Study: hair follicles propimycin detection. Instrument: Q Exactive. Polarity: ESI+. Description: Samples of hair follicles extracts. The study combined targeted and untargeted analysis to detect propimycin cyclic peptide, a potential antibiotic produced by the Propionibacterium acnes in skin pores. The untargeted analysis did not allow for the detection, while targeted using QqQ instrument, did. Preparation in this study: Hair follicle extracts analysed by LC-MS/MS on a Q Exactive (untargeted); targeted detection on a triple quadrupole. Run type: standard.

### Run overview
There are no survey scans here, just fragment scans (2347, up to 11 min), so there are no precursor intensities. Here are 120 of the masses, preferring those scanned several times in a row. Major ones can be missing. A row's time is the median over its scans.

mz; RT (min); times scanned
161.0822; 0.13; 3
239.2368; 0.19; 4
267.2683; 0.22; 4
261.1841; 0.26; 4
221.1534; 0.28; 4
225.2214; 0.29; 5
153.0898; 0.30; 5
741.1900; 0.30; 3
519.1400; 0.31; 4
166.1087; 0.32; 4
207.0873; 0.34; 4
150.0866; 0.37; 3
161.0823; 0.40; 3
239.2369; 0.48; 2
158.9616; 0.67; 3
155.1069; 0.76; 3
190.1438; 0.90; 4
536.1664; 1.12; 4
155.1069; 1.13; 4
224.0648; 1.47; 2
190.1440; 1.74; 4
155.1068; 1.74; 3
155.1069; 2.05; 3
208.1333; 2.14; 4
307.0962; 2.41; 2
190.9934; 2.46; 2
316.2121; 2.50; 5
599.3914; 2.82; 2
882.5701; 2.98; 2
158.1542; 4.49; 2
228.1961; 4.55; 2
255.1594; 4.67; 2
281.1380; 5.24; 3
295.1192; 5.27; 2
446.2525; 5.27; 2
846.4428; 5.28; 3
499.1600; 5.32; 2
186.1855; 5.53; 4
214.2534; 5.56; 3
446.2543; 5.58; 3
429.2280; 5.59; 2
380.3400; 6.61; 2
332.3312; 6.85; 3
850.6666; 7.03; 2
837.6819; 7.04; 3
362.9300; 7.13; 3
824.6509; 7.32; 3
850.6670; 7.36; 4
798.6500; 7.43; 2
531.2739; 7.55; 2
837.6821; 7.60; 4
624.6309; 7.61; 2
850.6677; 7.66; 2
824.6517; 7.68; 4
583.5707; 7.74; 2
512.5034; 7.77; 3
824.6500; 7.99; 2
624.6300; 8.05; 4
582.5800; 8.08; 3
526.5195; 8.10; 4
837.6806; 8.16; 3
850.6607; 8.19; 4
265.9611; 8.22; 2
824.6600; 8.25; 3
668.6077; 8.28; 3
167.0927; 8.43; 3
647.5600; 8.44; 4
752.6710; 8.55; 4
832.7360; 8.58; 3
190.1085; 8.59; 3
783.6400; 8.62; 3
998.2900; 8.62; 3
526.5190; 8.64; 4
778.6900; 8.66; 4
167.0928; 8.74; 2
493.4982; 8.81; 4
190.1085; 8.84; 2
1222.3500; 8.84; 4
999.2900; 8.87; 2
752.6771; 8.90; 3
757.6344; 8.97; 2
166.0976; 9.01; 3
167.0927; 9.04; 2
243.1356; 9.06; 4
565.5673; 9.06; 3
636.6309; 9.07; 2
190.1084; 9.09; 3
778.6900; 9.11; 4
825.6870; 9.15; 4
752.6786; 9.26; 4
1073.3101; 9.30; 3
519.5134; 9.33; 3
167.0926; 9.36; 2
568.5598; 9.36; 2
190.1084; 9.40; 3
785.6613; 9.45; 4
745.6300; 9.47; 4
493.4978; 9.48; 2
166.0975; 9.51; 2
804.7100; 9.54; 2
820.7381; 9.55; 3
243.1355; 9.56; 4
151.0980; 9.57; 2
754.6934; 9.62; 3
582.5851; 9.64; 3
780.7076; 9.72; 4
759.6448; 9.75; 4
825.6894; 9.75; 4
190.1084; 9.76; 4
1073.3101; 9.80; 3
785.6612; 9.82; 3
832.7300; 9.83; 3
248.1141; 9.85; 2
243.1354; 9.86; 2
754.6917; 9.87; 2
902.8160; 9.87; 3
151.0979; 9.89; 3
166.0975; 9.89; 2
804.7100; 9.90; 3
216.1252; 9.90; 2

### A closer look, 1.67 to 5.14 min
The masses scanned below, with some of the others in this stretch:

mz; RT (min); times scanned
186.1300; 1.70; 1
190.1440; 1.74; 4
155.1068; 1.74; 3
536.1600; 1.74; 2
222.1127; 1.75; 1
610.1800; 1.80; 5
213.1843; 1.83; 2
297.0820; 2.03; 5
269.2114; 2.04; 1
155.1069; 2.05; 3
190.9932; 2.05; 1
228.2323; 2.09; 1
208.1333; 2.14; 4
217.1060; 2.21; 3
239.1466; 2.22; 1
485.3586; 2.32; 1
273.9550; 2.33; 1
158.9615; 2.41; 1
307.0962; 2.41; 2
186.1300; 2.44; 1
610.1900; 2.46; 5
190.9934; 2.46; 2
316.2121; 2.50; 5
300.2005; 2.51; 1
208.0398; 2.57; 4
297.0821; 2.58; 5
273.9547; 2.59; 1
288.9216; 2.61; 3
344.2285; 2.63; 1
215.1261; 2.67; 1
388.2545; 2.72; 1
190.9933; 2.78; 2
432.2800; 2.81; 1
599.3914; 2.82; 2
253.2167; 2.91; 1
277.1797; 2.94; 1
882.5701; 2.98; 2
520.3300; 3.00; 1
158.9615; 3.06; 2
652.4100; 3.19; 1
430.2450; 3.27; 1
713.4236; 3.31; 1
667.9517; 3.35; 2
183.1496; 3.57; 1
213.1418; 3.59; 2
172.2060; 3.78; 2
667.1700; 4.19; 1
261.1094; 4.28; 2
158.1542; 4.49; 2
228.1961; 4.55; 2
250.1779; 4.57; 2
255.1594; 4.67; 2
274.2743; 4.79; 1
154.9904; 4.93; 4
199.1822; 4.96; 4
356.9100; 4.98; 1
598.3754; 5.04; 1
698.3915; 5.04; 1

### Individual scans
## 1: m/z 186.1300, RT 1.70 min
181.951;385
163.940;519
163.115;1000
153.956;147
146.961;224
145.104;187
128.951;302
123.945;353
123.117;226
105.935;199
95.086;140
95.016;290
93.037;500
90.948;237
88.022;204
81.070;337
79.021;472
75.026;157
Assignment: Ion formula probably C10H20NS+. Much of the strong signal is not assigned to this ion.

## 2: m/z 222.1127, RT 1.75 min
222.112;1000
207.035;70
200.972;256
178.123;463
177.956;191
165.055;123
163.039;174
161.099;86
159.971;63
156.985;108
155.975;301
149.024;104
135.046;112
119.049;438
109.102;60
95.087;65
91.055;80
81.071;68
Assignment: The ion is C12H16NO3+.
Peaks:
  81.071 C6H9+
  91.055 C7H7+
  95.087 C7H11+
  109.102 C8H13+
  119.049 C8H7O+
  149.024 C8H5O3+ (loss of C4H11N)
  163.039 C9H7O3+ (loss of C3H9N)
  165.055 C9H9O3+ (loss of C3H7N)
  178.123 C11H16NO+ (loss of CO2)
  222.112 precursor

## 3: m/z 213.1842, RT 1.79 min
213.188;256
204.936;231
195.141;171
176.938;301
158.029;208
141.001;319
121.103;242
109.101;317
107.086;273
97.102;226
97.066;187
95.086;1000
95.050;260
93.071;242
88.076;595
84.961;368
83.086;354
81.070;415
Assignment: Likely formula C13H24O2 ([M+H]+, ion C13H25O2+).
Peaks:
  81.070 C6H9+
  83.086 C6H11+
  93.071 C7H9+
  95.050 C6H7O+
  95.086 C7H11+
  97.066 C6H9O+
  97.102 C7H13+
  107.086 C8H11+
  109.101 C8H13+

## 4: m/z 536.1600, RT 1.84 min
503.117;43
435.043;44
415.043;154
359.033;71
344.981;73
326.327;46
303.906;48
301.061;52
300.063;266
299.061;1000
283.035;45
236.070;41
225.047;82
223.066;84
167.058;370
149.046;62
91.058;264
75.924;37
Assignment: Likely siloxane background ion.

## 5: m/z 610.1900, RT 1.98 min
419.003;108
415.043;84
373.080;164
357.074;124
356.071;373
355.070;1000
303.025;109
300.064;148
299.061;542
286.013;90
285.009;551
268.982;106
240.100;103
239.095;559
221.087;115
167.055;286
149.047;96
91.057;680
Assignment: Likely siloxane background ion.

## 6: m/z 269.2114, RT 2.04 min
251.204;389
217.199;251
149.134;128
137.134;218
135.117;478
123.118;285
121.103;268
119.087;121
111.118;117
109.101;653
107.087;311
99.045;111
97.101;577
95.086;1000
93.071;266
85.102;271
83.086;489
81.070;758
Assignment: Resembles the [M+H-H2O]+ spectrum of FA 16:1 (m/z 237.2213); the precursor differs by +O2. That gives C16H29O3+. Probably two more oxygens; the site is not known. The formula is firmer than the structure.
Peaks:
  81.070 C6H9+
  83.086 C6H11+
  85.102 C6H13+
  93.071 C7H9+
  95.086 C7H11+
  97.101 C7H13+
  99.045 C5H7O2+
  107.087 C8H11+
  109.101 C8H13+
  111.118 C8H15+
  119.087 C9H11+
  121.103 C9H13+
  135.117 C10H15+
  137.134 C10H17+

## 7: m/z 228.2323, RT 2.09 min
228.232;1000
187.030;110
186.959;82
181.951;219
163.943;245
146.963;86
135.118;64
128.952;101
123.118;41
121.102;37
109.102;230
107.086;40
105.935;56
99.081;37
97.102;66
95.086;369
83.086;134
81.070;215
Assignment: Ion formula probably C14H30NO+. A better scan would help confirm this.
Peaks:
  81.070 C6H9+
  83.086 C6H11+
  95.086 C7H11+
  97.102 C7H13+
  99.081 C6H11O+
  107.086 C8H11+
  109.102 C8H13+
  121.102 C9H13+
  123.118 C9H15+
  228.232 precursor

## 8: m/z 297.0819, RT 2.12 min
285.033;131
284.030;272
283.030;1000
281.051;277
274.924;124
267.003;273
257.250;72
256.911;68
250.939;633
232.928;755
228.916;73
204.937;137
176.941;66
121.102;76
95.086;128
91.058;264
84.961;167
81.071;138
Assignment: By mass alone: 121.102 C9H13+, 95.086 C7H11+, 81.071 C6H9+.

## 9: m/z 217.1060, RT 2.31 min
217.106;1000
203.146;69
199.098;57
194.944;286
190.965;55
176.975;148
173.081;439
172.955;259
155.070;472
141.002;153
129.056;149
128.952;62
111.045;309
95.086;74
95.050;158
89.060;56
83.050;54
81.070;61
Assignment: Tentatively Lactone G (AA-DEG), O=C1CCCCC(=O)OCCOCCO1 (C10H16O5, [M+H]+).
Peaks:
  81.070 C6H9+
  83.050 C5H7O+
  89.060 C4H9O2+
  95.050 C6H7O+
  95.086 C7H11+
  111.045 C6H7O2+
  129.056 C6H9O3+ (loss of C4H8O2)
  155.070 C8H11O3+ (loss of C2H6O2)
  173.081 C8H13O4+ (loss of C2H4O)
  199.098 C10H15O4+ (loss of H2O)
  217.106 precursor
Candidates for C10H16O5 [M+H]+, with the chance of each:
  Lactone G (AA-DEG), O=C1CCCCC(=O)OCCOCCO1 (0.69)
  other (0.31)

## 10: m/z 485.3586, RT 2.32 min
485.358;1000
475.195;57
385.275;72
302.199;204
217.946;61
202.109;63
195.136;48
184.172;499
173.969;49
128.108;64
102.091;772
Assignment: Tentatively CC1(C)CC(OC(=O)CCC(=O)OC2CC(C)(C)N(CCO)C(C)(C)C2)CC(C)(C)N1CCO (C26H48N2O6, [M+H]+). A better scan would help confirm this.
Peaks:
  102.091 C5H12NO+
  128.108 C7H14NO+
  202.109 C9H16NO4+
  385.275 C25H37O3+
  485.358 precursor
Candidates for C26H48N2O6 [M+H]+, with the chance of each:
  CC1(C)CC(OC(=O)CCC(=O)OC2CC(C)(C)N(CCO)C(C)(C)C2)CC(C)(C)N1CCO (0.60)
  CCON1C(C)(C)CC(OC(=O)CCC(=O)OC2CC(C)(C)N(OCC)C(C)(C)C2)CC1(C)C (0.04)
  other (0.36)

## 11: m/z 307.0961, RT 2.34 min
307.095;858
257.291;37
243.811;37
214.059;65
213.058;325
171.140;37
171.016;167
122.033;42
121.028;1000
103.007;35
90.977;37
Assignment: Candidate ion formulas, none certain: C11H19N2O6S+, score 0.13.

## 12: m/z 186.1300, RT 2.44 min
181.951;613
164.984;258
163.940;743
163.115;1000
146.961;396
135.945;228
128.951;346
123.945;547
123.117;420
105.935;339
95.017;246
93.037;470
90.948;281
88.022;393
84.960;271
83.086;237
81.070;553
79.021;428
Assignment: By mass alone: 123.117 C9H15+, 83.086 C6H11+, 81.070 C6H9+.

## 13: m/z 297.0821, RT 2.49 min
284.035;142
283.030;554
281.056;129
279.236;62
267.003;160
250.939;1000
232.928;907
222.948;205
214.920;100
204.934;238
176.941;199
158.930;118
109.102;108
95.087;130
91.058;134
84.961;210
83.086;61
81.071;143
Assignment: Likely iron adduct ion: FeC10H25O4S+.

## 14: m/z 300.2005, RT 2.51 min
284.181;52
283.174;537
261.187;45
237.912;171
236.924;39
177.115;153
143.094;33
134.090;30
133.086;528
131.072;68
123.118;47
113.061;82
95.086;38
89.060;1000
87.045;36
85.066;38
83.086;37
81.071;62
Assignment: C12H26O7, seen as [M+NH4]+; assigned to Hexaethylene glycol, OCCOCCOCCOCCOCCOCCO. Class: Organooxygen compounds.
Peaks:
  81.071 C6H9+
  89.060 C4H9O2+ from *CCOCCO
  113.061 C6H9O2+
  123.118 C9H15+
  131.072 C6H11O3+
  133.086 C6H13O3+ from *CCOCCOCCO
  283.174 C12H27O7+ (loss of NH3)
Candidates for C12H26O7 [M+NH4]+, with the chance of each:
  Hexaethylene glycol, OCCOCCOCCOCCOCCOCCO (0.91)
  other (0.09)

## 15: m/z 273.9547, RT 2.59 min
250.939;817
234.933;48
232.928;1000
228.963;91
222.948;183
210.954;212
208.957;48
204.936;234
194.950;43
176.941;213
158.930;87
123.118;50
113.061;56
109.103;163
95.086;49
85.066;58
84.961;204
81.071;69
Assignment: Likely inorganic or metal-containing ion.

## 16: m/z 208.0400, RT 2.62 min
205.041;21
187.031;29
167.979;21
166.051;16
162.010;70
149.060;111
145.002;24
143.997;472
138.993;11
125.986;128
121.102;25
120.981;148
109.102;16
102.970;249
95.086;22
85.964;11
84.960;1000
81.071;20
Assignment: Likely calcium adduct ion: CaC7H10N3O2+.

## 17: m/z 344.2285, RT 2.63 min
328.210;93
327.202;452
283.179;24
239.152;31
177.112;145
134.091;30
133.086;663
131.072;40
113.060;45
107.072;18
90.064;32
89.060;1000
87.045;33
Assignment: C14H30O8, seen as [M+NH4]+; assigned to heptaethylene glycol, OCCOCCOCCOCCOCCOCCOCCO.
Peaks:
  89.060 C4H9O2+ from *CCOCCO
  113.060 C6H9O2+
  131.072 C6H11O3+
  133.086 C6H13O3+ from *CCOCCOCCO
  177.112 C8H17O4+ from *CCOCCOCCOCCO
  327.202 C14H31O8+ (loss of NH3)
Candidates for C14H30O8 [M+NH4]+, with the chance of each:
  heptaethylene glycol, OCCOCCOCCOCCOCCOCCOCCO (0.96)
  other (0.04)

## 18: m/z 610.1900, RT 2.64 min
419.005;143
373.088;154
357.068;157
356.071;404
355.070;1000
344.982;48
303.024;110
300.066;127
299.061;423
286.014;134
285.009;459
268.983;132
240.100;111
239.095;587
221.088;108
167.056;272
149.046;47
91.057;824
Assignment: Likely siloxane background ion.

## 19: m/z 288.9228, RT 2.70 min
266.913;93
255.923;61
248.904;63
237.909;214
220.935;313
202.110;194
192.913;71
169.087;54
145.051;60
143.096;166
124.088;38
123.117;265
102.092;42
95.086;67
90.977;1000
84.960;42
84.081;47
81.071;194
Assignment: Likely inorganic or metal-containing ion. A better scan would help confirm this.

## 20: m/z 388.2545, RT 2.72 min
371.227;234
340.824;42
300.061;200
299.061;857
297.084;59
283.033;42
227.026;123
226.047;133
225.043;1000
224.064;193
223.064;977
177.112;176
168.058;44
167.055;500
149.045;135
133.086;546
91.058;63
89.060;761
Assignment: The ion is C16H38NO9+. Much of the strong signal is not assigned to this ion.

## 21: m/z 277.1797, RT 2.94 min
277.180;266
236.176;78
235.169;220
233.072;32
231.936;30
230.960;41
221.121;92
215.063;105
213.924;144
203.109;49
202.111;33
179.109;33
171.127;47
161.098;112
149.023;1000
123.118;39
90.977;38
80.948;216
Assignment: Ion formula probably C17H25O3+.
Peaks:
  149.023 C8H5O3+
  235.169 C15H23O2+ (loss of C2H2O)
  277.180 precursor

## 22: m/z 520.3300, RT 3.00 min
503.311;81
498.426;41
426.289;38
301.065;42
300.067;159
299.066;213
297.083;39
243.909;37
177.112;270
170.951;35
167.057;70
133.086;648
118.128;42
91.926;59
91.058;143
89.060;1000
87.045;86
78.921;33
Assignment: Tentatively undecaethylene glycol, OCCOCCOCCOCCOCCOCCOCCOCCOCCOCCOCCO (C22H46O12, [M+NH4]+). Class: Organooxygen compounds. A better scan would help confirm this.
Peaks:
  87.045 C4H7O2+
  89.060 C4H9O2+
  133.086 C6H13O3+
  177.112 C8H17O4+
Candidates for C22H46O12 [M+NH4]+, with the chance of each:
  undecaethylene glycol, OCCOCCOCCOCCOCCOCCOCCOCCOCCOCCOCCO (0.60)
  other (0.40)

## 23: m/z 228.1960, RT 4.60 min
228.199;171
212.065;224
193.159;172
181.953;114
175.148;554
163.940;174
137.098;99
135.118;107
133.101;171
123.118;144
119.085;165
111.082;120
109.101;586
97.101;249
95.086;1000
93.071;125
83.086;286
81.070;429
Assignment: The ion is C13H26NO2+. Class: Fatty Acyls.
Peaks:
  81.070 C6H9+
  83.086 C6H11+
  93.071 C7H9+
  95.086 C7H11+
  97.101 C7H13+
  109.101 C8H13+
  111.082 C7H11O+
  119.085 C9H11+
  123.118 C9H15+
  133.101 C10H13+
  135.118 C10H15+
  175.148 C13H19+ (loss of 2 H2O + NH3)
  193.159 C13H21O+ (loss of H2O + NH3)

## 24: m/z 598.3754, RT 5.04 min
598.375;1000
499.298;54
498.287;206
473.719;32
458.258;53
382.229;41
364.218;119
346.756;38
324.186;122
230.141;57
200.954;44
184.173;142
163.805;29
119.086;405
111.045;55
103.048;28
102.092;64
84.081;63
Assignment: By mass alone: 119.086 C9H11+, 84.081 C5H10N+.

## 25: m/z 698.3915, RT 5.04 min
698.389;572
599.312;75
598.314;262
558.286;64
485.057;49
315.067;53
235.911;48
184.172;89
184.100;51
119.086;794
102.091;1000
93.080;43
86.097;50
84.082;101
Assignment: By mass alone: 119.086 C9H11+, 84.082 C5H10N+.

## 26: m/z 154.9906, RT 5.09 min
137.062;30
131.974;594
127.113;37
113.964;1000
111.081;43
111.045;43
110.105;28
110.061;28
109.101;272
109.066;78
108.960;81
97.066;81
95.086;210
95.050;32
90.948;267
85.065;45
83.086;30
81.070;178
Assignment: Likely iron adduct ion: FeC4H7N2O+.

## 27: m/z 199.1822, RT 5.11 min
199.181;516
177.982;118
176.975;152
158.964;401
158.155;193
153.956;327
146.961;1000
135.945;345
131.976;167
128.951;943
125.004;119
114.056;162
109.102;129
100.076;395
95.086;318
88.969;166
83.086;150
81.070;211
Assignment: Ion formula probably C11H23N2O+. This spectrum alone may not be enough to confirm it. Much of the strong signal is not assigned to this ion.

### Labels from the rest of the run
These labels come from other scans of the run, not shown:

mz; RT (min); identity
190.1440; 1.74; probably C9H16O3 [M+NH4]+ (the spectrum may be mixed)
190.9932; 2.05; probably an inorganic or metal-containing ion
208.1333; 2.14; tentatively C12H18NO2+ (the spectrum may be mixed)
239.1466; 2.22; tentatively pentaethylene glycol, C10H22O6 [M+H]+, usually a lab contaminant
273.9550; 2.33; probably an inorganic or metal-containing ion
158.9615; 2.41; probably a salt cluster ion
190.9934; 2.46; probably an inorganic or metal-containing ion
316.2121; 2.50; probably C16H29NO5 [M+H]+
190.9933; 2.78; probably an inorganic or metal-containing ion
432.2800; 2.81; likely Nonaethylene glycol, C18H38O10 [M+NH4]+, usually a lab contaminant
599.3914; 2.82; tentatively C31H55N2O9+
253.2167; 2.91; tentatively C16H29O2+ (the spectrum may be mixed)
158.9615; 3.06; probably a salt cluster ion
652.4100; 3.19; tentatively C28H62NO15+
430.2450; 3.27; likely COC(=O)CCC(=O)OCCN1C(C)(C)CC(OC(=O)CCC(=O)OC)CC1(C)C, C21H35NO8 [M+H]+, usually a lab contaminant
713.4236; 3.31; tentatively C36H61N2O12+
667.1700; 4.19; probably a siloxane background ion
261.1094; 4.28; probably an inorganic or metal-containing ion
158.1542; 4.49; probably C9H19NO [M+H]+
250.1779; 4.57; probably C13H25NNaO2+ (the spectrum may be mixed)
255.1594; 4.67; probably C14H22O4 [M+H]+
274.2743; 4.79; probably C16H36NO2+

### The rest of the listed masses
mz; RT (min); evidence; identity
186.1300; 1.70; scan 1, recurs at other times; tentatively C10H20NS+ (the spectrum may be mixed) (perhaps background, or a peak's tail)
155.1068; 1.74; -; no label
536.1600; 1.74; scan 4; probably a siloxane background ion
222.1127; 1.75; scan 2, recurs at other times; C12H16NO3+ (perhaps background, or a peak's tail)
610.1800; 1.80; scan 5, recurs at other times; probably a siloxane background ion (perhaps background, or a peak's tail)
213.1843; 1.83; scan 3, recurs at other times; probably C13H24O2 [M+H]+ (perhaps background, or a peak's tail)
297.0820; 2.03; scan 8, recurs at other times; no label (perhaps background, or a peak's tail)
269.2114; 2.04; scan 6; C16H29O3+
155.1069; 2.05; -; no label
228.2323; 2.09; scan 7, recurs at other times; tentatively C14H30NO+ (perhaps background, or a peak's tail)
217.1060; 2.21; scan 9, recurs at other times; tentatively Lactone G (AA-DEG), C10H16O5 [M+H]+, usually a lab contaminant (perhaps background, or a peak's tail)
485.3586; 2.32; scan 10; tentatively CC1(C)CC(OC(=O)CCC(=O)OC2CC(C)(C)N(CCO)C(C)(C)C2)CC(C)(C)N1CCO, C26H48N2O6 [M+H]+, usually a lab contaminant
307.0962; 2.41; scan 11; no label
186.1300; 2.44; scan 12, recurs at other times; no label (perhaps background, or a peak's tail)
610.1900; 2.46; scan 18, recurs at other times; probably a siloxane background ion (perhaps background, or a peak's tail)
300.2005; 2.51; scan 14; Hexaethylene glycol, C12H26O7 [M+NH4]+, usually a lab contaminant
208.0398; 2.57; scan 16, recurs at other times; probably a calcium adduct ion (perhaps background, or a peak's tail)
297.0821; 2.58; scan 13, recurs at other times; probably an iron adduct ion (perhaps background, or a peak's tail)
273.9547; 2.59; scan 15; probably an inorganic or metal-containing ion
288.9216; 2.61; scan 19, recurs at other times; probably an inorganic or metal-containing ion (perhaps background, or a peak's tail)
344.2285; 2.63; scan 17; heptaethylene glycol, C14H30O8 [M+NH4]+, usually a lab contaminant
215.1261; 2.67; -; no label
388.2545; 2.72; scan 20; probably C16H38NO9+ (the spectrum may be mixed)
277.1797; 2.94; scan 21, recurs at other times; tentatively C17H25O3+ (perhaps background, or a peak's tail)
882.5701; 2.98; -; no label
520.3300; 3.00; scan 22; tentatively undecaethylene glycol, C22H46O12 [M+NH4]+, usually a lab contaminant
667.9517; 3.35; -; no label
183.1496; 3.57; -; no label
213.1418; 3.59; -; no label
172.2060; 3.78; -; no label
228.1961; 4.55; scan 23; C13H26NO2+
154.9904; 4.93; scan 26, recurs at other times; probably an iron adduct ion (perhaps background, or a peak's tail)
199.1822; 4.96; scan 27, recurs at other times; tentatively C11H23N2O+ (the spectrum may be mixed) (perhaps background, or a peak's tail)
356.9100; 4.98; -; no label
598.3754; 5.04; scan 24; no label
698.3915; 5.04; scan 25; no label